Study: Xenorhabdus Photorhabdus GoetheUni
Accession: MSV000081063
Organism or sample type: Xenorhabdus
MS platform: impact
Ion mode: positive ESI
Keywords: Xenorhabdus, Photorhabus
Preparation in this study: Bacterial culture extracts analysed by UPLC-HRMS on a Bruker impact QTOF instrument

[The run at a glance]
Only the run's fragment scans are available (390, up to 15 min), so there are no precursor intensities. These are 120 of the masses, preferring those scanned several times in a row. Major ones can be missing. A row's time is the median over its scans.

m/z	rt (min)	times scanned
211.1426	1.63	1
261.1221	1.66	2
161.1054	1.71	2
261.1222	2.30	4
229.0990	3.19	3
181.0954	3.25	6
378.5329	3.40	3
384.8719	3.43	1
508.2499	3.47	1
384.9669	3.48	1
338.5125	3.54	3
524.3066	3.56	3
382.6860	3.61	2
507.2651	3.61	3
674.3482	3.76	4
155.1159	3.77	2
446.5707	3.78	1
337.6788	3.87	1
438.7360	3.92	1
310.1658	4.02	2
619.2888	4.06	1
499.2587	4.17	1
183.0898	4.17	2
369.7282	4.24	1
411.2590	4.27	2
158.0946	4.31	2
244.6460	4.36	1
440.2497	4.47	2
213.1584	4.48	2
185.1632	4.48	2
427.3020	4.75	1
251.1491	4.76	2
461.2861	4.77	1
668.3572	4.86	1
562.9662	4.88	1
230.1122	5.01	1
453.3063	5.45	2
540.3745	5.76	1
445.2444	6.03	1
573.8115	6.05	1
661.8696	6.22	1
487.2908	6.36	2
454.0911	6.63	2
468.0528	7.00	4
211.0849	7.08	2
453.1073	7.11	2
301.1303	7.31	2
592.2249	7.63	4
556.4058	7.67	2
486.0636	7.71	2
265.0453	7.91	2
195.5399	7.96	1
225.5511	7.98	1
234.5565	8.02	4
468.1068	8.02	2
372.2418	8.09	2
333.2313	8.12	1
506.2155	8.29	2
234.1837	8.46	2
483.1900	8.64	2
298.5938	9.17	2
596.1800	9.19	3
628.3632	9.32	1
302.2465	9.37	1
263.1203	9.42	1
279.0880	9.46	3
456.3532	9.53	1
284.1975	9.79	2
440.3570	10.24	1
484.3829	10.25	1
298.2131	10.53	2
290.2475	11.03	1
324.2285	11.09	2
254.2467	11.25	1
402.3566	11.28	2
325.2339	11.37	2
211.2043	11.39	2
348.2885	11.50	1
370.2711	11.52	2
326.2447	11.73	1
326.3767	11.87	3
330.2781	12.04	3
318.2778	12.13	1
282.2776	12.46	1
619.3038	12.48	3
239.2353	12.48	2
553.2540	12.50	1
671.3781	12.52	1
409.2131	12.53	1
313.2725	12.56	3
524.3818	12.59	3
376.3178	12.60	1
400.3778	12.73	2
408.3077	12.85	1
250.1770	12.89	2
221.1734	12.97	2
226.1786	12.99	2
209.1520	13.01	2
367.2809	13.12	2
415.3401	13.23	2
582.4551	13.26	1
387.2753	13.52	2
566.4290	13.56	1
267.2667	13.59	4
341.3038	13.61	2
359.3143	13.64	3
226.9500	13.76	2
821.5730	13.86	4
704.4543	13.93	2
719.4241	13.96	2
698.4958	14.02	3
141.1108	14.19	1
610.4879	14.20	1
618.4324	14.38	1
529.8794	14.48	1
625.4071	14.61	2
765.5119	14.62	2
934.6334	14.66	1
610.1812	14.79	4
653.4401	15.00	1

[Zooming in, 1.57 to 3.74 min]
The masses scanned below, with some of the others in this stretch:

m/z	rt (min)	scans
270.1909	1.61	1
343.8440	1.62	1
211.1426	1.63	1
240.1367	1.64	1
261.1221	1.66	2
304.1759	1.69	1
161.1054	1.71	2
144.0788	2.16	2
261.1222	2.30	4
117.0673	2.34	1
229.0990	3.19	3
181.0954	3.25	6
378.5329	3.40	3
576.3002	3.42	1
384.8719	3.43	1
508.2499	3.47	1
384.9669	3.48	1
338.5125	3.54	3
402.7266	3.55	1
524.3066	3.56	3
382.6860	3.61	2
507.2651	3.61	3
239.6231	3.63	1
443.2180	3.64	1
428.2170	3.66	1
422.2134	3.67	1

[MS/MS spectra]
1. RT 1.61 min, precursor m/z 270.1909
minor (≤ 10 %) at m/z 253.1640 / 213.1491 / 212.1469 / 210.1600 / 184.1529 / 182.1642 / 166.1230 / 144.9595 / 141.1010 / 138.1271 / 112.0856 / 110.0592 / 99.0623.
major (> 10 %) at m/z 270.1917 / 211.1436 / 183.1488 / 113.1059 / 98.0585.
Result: [M+H]+ of C12H23N5O2; a weak lead is cyclo(L-Leu-Arg), CC(C)CC1NC(=O)C(CCCNC(=N)N)NC1=O or something close to it. Estimated probability 0.61. Likely class: Carboxylic acids and derivatives.
Peak assignments:
  270.1917: C12H24N5O2+ precursor
  253.1640: C12H21N4O2+ (NH3 lost)
  211.1436: C11H19N2O2+ (CH5N3 lost)
  183.1488: C10H19N2O+ (C2H5N3O lost)
  141.1010: C7H13N2O+
  138.1271: C9H16N+
  113.1059: C6H13N2+
  110.0592: C6H8NO+
  98.0585: C5H8NO+

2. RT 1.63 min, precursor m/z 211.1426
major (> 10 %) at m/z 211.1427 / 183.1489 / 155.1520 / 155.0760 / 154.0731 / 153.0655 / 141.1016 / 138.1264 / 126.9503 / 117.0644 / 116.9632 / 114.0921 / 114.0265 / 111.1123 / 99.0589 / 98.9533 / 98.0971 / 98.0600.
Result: [M+H]+ of C11H18N2O2; a weak lead is Cyclo(proline-leucine), CC(C)CC1NC(=O)C2CCCN2C1=O or something close to it.

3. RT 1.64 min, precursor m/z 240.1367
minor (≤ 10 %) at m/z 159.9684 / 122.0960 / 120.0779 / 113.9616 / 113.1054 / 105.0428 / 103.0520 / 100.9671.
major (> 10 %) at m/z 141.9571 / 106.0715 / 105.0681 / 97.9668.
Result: Ion formula probably C16H18NO+. Estimated probability 0.82. Likely class: Benzene and substituted derivatives.
Peak assignments:
  122.0960: C8H12N+
  105.0681: C8H9+
  103.0520: C8H7+

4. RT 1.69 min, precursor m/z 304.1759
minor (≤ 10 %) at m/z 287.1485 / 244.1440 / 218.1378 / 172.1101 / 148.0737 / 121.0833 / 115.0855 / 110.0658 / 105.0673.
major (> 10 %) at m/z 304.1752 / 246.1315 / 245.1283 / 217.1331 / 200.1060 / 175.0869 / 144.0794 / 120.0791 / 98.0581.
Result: [M+H]+ of C15H21N5O2; probably N=C(N)NCCCC1NC(=O)C(Cc2ccccc2)NC1=O or a near isomer. Estimated probability 0.72. Likely class: Carboxylic acids and derivatives.
Peak assignments:
  304.1752: C15H22N5O2+ precursor
  287.1485: C15H19N4O2+ (NH3 lost)
  245.1283: C14H17N2O2+ (CH5N3 lost)
  217.1331: C13H17N2O+ (C2H5N3O lost)
  200.1060: C13H14NO+
  175.0869: C10H11N2O+
  172.1101: C12H14N+
  144.0794: C10H10N+
  120.0791: C8H10N+
  115.0855: C5H11N2O+
  105.0673: C8H9+
  98.0581: C5H8NO+

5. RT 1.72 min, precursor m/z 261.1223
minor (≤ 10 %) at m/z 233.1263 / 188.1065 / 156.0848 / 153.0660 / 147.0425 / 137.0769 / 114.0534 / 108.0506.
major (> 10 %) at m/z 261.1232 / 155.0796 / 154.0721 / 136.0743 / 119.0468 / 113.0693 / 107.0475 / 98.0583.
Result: cyclo(tyrosyl-prolyl), C14H16N2O3, [M+H]+, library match (level 2). SMILES O=C1C(Cc2ccc(O)cc2)N=C(O)C2CCCN12. Class: Carboxylic acids and derivatives.
Peak assignments:
  261.1232: C14H17N2O3+ precursor
  233.1263: C13H17N2O2+ (CO lost)
  188.1065: C12H14NO+ (C2H3NO2 lost)
  155.0796: C7H11N2O2+
  153.0660: C7H9N2O2+
  147.0425: C9H7O2+
  136.0743: C8H10NO+ tyrosine immonium
  119.0468: C8H7O+
  114.0534: C5H8NO2+
  113.0693: C5H9N2O+
  107.0475: C7H7O+ hydroxybenzyl
  98.0583: C5H8NO+

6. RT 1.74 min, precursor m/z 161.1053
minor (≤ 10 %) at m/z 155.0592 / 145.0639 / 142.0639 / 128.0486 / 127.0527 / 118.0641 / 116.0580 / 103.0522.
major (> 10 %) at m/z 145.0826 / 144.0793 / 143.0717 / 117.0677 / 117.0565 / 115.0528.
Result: Tentatively Tryptamine, NCCc1c[nH]c2ccccc12 (C10H12N2, [M+H]+). This scan alone may not settle the call. Estimated probability 0.69.
Peak assignments:
  144.0793: C10H10N+ (NH3 lost)
  117.0677: C9H9+ (CH4N2 lost)
  115.0528: C9H7+ (CH6N2 lost)
Chance of each structure for C10H12N2 [M+H]+:
  Tryptamine, NCCc1c[nH]c2ccccc12: 0.69
  something else: 0.31

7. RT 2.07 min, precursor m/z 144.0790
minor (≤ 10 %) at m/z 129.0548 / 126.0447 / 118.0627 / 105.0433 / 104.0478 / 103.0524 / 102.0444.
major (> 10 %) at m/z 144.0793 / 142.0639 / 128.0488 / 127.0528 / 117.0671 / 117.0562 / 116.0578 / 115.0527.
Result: The ion is C10H10N+. Estimated probability 0.98. Likely class: Indoles and derivatives.
Peak assignments:
  144.0793: C10H10N+ precursor
  128.0488: C9H6N+ (CH4 lost)
  127.0528: C10H7+ (NH3 lost)
  118.0627: C8H8N+ (C2H2 lost)
  117.0671: C9H9+ (HCN lost)
  115.0527: C9H7+ (CH3N lost)
  103.0524: C8H7+ (C2H3N lost)

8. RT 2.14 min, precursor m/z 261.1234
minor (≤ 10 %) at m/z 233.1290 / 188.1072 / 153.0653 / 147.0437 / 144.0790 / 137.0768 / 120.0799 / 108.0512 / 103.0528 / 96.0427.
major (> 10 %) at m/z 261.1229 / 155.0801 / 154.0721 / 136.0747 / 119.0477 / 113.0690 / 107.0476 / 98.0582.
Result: cyclo(tyrosyl-prolyl), C14H16N2O3, [M+H]+, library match (level 2). SMILES O=C1C(Cc2ccc(O)cc2)N=C(O)C2CCCN12. Compound class: Carboxylic acids and derivatives.
Peak assignments:
  261.1229: C14H17N2O3+ precursor
  188.1072: C12H14NO+ (C2H3NO2 lost)
  155.0801: C7H11N2O2+
  153.0653: C7H9N2O2+
  147.0437: C9H7O2+
  136.0747: C8H10NO+ tyrosine immonium
  119.0477: C8H7O+
  113.0690: C5H9N2O+
  107.0476: C7H7O+ hydroxybenzyl
  98.0582: C5H8NO+
  96.0427: C5H6NO+

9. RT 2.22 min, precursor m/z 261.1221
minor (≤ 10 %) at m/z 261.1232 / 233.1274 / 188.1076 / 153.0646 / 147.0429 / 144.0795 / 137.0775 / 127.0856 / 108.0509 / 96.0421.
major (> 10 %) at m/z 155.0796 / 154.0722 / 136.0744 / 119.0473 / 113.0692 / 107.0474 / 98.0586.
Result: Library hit: cyclo(tyrosyl-prolyl); C14H16N2O3; [M+H]+; O=C1C(Cc2ccc(O)cc2)N=C(O)C2CCCN12. Belongs to Organic acids and derivatives > Carboxylic acids and derivatives.
Peak assignments:
  261.1232: C14H17N2O3+ precursor
  233.1274: C13H17N2O2+ (CO lost)
  155.0796: C7H11N2O2+
  153.0646: C7H9N2O2+
  147.0429: C9H7O2+
  136.0744: C8H10NO+ tyrosine immonium
  127.0856: C6H11N2O+
  119.0473: C8H7O+
  113.0692: C5H9N2O+
  107.0474: C7H7O+ hydroxybenzyl
  98.0586: C5H8NO+

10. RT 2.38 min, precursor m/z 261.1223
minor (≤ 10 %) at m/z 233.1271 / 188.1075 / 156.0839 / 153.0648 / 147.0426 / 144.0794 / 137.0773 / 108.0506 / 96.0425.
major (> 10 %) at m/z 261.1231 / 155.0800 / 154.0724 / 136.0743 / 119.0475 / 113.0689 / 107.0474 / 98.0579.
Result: [M+H]+, C14H16N2O3, c1cc(O)ccc1CC1N=C(O)C2CCCN2C1=O, cyclo(tyrosyl-prolyl) [level 2]. Belongs to Organic acids and derivatives / Carboxylic acids and derivatives.
Peak assignments:
  261.1231: C14H17N2O3+ precursor
  233.1271: C13H17N2O2+ (CO lost)
  155.0800: C7H11N2O2+
  153.0648: C7H9N2O2+
  147.0426: C9H7O2+
  136.0743: C8H10NO+ tyrosine immonium
  119.0475: C8H7O+
  113.0689: C5H9N2O+
  107.0474: C7H7O+ hydroxybenzyl
  98.0579: C5H8NO+

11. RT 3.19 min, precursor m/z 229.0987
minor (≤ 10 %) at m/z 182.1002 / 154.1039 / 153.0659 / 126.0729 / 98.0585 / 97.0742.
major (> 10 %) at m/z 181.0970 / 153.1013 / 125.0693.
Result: [M+H]+ of C10H16N2O2S; a weak lead is cyclo(methionylpropyl), CSCCC1NC(=O)C2CCCN2C1=O or something close to it. Estimated probability 0.59.
Peak assignments:
  181.0970: C9H13N2O2+ (CH4S lost)
  153.1013: C8H13N2O+ (C2H4OS lost)
  125.0693: C6H9N2O+

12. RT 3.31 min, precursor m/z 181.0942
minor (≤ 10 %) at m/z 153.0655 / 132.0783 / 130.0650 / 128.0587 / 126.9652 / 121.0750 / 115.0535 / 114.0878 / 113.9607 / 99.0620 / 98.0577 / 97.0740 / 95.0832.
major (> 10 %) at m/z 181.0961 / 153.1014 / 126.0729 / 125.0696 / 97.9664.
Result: Ion formula probably C9H13N2O2+. This scan alone may not settle the call. Estimated probability 0.72.
Peak assignments:
  181.0961: C9H13N2O2+ precursor
  153.1014: C8H13N2O+ (CO lost)
  153.0655: C7H9N2O2+ (C2H4 lost)
  125.0696: C6H9N2O+ (C3H4O lost)
  98.0577: C5H8NO+ (C4H5NO lost)
  97.0740: C5H9N2+ (C4H4O2 lost)

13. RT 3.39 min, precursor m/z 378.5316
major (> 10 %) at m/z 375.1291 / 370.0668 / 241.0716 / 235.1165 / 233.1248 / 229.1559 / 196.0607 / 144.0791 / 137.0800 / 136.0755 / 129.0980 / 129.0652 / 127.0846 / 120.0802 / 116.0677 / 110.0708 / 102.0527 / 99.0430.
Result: Fragments with one fitting formula: 116.0677 C5H10NO2+, 102.0527 C4H8NO2+.

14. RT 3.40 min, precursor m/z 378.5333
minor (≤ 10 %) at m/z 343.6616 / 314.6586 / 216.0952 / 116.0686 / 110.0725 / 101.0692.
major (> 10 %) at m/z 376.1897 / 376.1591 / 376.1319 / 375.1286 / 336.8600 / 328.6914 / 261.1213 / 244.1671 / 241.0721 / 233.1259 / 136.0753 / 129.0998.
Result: Fragments with one fitting formula: 116.0686 C5H10NO2+, 101.0692 C4H9N2O+.

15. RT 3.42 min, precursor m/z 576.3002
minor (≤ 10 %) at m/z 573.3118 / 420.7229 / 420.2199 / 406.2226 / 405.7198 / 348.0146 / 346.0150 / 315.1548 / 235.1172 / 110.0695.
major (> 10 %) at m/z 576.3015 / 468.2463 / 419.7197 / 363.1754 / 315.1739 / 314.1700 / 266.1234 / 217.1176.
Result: Likely formula C28H41N5O8 ([M+H]+, ion C28H42N5O8+). Estimated probability 0.75.
Peak assignments:
  576.3015: C28H42N5O8+ precursor
  468.2463: C26H34N3O5+
  217.1176: C9H17N2O4+
  110.0695: C5H8N3+
Chance of each structure for C28H41N5O8 [M+H]+:
  CC(C)C(N)C(=O)NC(Cc1ccc(O)cc1)C(=O)N1CCCC1C(=O)N1CCCC1C(=O)NC(C(=O)O)C(C)O (in silico): 0.06
  CC(C)C(NC(=O)C(N)Cc1ccc(O)cc1)C(=O)N1CCCC1C(=O)N1CCCC1C(=O)NC(C(=O)O)C(C)O (in silico): 0.05
  something else: 0.89

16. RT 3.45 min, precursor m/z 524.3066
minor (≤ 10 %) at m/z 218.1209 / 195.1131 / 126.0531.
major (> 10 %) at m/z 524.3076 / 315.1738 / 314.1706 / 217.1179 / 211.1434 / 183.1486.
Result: Likely formula C25H41N5O7 ([M+H]+, ion C25H42N5O7+). Estimated probability 0.99. Likely class: Polypeptides.
Peak assignments:
  524.3076: C25H42N5O7+ precursor
  211.1434: C11H19N2O2+
  183.1486: C10H19N2O+
Chance of each structure for C25H41N5O7 [M+H]+:
  CCC(C)C(NC(=O)C1CCCN1)C(=O)N1CCCC1C(=O)N1CCCC1C(=O)NC(C(=O)O)C(C)O (in silico): 0.16
  CC(C)CC(NC(=O)C1CCCN1)C(=O)N1CCCC1C(=O)N1CCCC1C(=O)NC(C(=O)O)C(C)O (in silico): 0.08
  something else: 0.76

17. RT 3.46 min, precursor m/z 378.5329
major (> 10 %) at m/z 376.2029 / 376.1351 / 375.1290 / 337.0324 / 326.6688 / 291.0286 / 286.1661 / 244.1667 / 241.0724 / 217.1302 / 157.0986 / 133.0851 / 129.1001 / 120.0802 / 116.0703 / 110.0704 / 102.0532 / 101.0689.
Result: Fragments with one fitting formula: 120.0802 C8H10N+, 116.0703 C5H10NO2+, 102.0532 C4H8NO2+, 101.0689 C4H9N2O+.

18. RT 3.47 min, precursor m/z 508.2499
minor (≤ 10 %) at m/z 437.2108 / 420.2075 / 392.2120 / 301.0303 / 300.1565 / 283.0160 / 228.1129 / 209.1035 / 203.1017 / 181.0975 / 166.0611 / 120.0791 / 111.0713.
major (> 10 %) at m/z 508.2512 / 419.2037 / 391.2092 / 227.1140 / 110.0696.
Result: Likely formula C22H33N7O7 ([M+H]+, ion C22H34N7O7+). Estimated probability 0.88.
Peak assignments:
  508.2512: C22H34N7O7+ precursor
  437.2108: C19H29N6O6+ (C3H5NO lost)
  120.0791: C8H10N+
  110.0696: C5H8N3+
Chance of each structure for C22H33N7O7 [M+H]+:
  CCC(C)C(NC(=O)CNC(=O)C1CCC(=O)N1)C(=O)NC(Cc1cnc[nH]1)C(=O)NC(C)C(=O)O (in silico): 0.21
  something else: 0.79

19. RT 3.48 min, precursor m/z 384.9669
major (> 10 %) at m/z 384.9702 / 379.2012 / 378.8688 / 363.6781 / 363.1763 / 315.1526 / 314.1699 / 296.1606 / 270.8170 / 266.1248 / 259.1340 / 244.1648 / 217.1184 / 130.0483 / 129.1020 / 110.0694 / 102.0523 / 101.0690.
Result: Fragments with one fitting formula: 102.0523 C4H8NO2+, 101.0690 C4H9N2O+.

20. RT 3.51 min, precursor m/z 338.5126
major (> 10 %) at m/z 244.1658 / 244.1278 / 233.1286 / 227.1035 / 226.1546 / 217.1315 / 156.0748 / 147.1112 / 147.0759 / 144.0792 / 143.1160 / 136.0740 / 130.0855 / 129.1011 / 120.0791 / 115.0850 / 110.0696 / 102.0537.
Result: Fragments with one fitting formula: 115.0850 C5H11N2O+, 102.0537 C4H8NO2+.

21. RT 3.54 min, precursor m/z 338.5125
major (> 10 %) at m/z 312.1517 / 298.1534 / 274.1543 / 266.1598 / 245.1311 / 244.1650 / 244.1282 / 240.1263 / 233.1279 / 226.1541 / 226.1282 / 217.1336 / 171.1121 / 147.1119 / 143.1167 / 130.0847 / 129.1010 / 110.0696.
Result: No confident match or formula.

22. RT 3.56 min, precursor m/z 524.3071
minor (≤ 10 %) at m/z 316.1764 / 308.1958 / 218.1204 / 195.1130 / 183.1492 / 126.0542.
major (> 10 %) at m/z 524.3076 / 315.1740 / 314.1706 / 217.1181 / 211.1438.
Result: Likely formula C25H41N5O7 ([M+H]+, ion C25H42N5O7+). Estimated probability 0.99. Likely class: Polypeptides.
Peak assignments:
  524.3076: C25H42N5O7+ precursor
  183.1492: C10H19N2O+
Chance of each structure for C25H41N5O7 [M+H]+:
  CCC(C)C(NC(=O)C1CCCN1)C(=O)N1CCCC1C(=O)N1CCCC1C(=O)NC(C(=O)O)C(C)O (in silico): 0.16
  CC(C)CC(NC(=O)C1CCCN1)C(=O)N1CCCC1C(=O)N1CCCC1C(=O)NC(C(=O)O)C(C)O (in silico): 0.08
  something else: 0.76

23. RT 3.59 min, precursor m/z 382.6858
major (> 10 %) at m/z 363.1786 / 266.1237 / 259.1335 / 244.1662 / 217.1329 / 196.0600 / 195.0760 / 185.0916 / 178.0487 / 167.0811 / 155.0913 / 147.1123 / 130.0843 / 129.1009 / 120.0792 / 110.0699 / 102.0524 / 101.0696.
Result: Fragments with one fitting formula: 102.0524 C4H8NO2+, 101.0696 C4H9N2O+.

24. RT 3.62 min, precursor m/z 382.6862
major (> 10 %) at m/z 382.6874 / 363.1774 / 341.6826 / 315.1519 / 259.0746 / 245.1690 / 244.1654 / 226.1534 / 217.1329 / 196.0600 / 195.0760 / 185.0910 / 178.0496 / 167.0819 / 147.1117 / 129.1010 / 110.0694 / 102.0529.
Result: Fragments with one fitting formula: 102.0529 C4H8NO2+.

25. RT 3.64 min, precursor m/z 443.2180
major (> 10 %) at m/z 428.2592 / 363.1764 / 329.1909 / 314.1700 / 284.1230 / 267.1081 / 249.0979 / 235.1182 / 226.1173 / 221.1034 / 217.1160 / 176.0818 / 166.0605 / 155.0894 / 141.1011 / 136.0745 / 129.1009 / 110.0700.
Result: Unknown.

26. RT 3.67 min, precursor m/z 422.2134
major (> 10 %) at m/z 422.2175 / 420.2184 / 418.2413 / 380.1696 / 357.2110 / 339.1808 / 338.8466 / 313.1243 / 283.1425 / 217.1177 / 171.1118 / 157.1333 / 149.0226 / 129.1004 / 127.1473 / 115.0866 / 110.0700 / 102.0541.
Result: Fragments with one fitting formula: 127.1473 C9H19+, 115.0866 C5H11N2O+, 102.0541 C4H8NO2+.

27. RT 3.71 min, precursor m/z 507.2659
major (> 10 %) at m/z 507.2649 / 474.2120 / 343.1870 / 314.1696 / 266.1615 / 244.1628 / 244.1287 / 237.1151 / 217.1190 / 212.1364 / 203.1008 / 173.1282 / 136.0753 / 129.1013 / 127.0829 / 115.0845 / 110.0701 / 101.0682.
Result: Fragments with one fitting formula: 115.0845 C5H11N2O+, 101.0682 C4H9N2O+.

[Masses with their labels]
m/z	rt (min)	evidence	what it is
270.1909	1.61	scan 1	tentatively cyclo(L-Leu-Arg) or an isomer, C12H23N5O2 [M+H]+
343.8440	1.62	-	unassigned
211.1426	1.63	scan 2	tentatively Cyclo(proline-leucine) or an isomer, C11H18N2O2 [M+H]+
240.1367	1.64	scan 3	tentatively C16H18NO+
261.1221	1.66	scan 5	putatively cyclo(tyrosyl-prolyl), C14H16N2O3 [M+H]+
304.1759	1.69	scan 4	likely N=C(N)NCCCC1NC(=O)C(Cc2ccccc2)NC1=O or an isomer, C15H21N5O2 [M+H]+
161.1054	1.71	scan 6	tentatively Tryptamine, C10H12N2 [M+H]+
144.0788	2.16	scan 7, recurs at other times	C10H10N+ (perhaps background, or a peak's tail)
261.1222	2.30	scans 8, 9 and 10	putatively cyclo(tyrosyl-prolyl), C14H16N2O3 [M+H]+
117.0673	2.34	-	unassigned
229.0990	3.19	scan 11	tentatively cyclo(methionylpropyl) or an isomer, C10H16N2O2S [M+H]+
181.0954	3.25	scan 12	tentatively C9H13N2O2+
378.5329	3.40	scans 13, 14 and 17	unassigned
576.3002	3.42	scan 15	probably C28H41N5O8 [M+H]+
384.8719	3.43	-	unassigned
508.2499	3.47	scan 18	probably C22H33N7O7 [M+H]+
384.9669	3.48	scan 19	unassigned
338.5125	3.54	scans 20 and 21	unassigned
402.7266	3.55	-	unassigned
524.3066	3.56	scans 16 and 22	probably C25H41N5O7 [M+H]+
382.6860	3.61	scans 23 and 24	unassigned
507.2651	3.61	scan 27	unassigned
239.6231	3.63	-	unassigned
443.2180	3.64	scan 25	unassigned
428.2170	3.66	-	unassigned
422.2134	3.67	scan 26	unassigned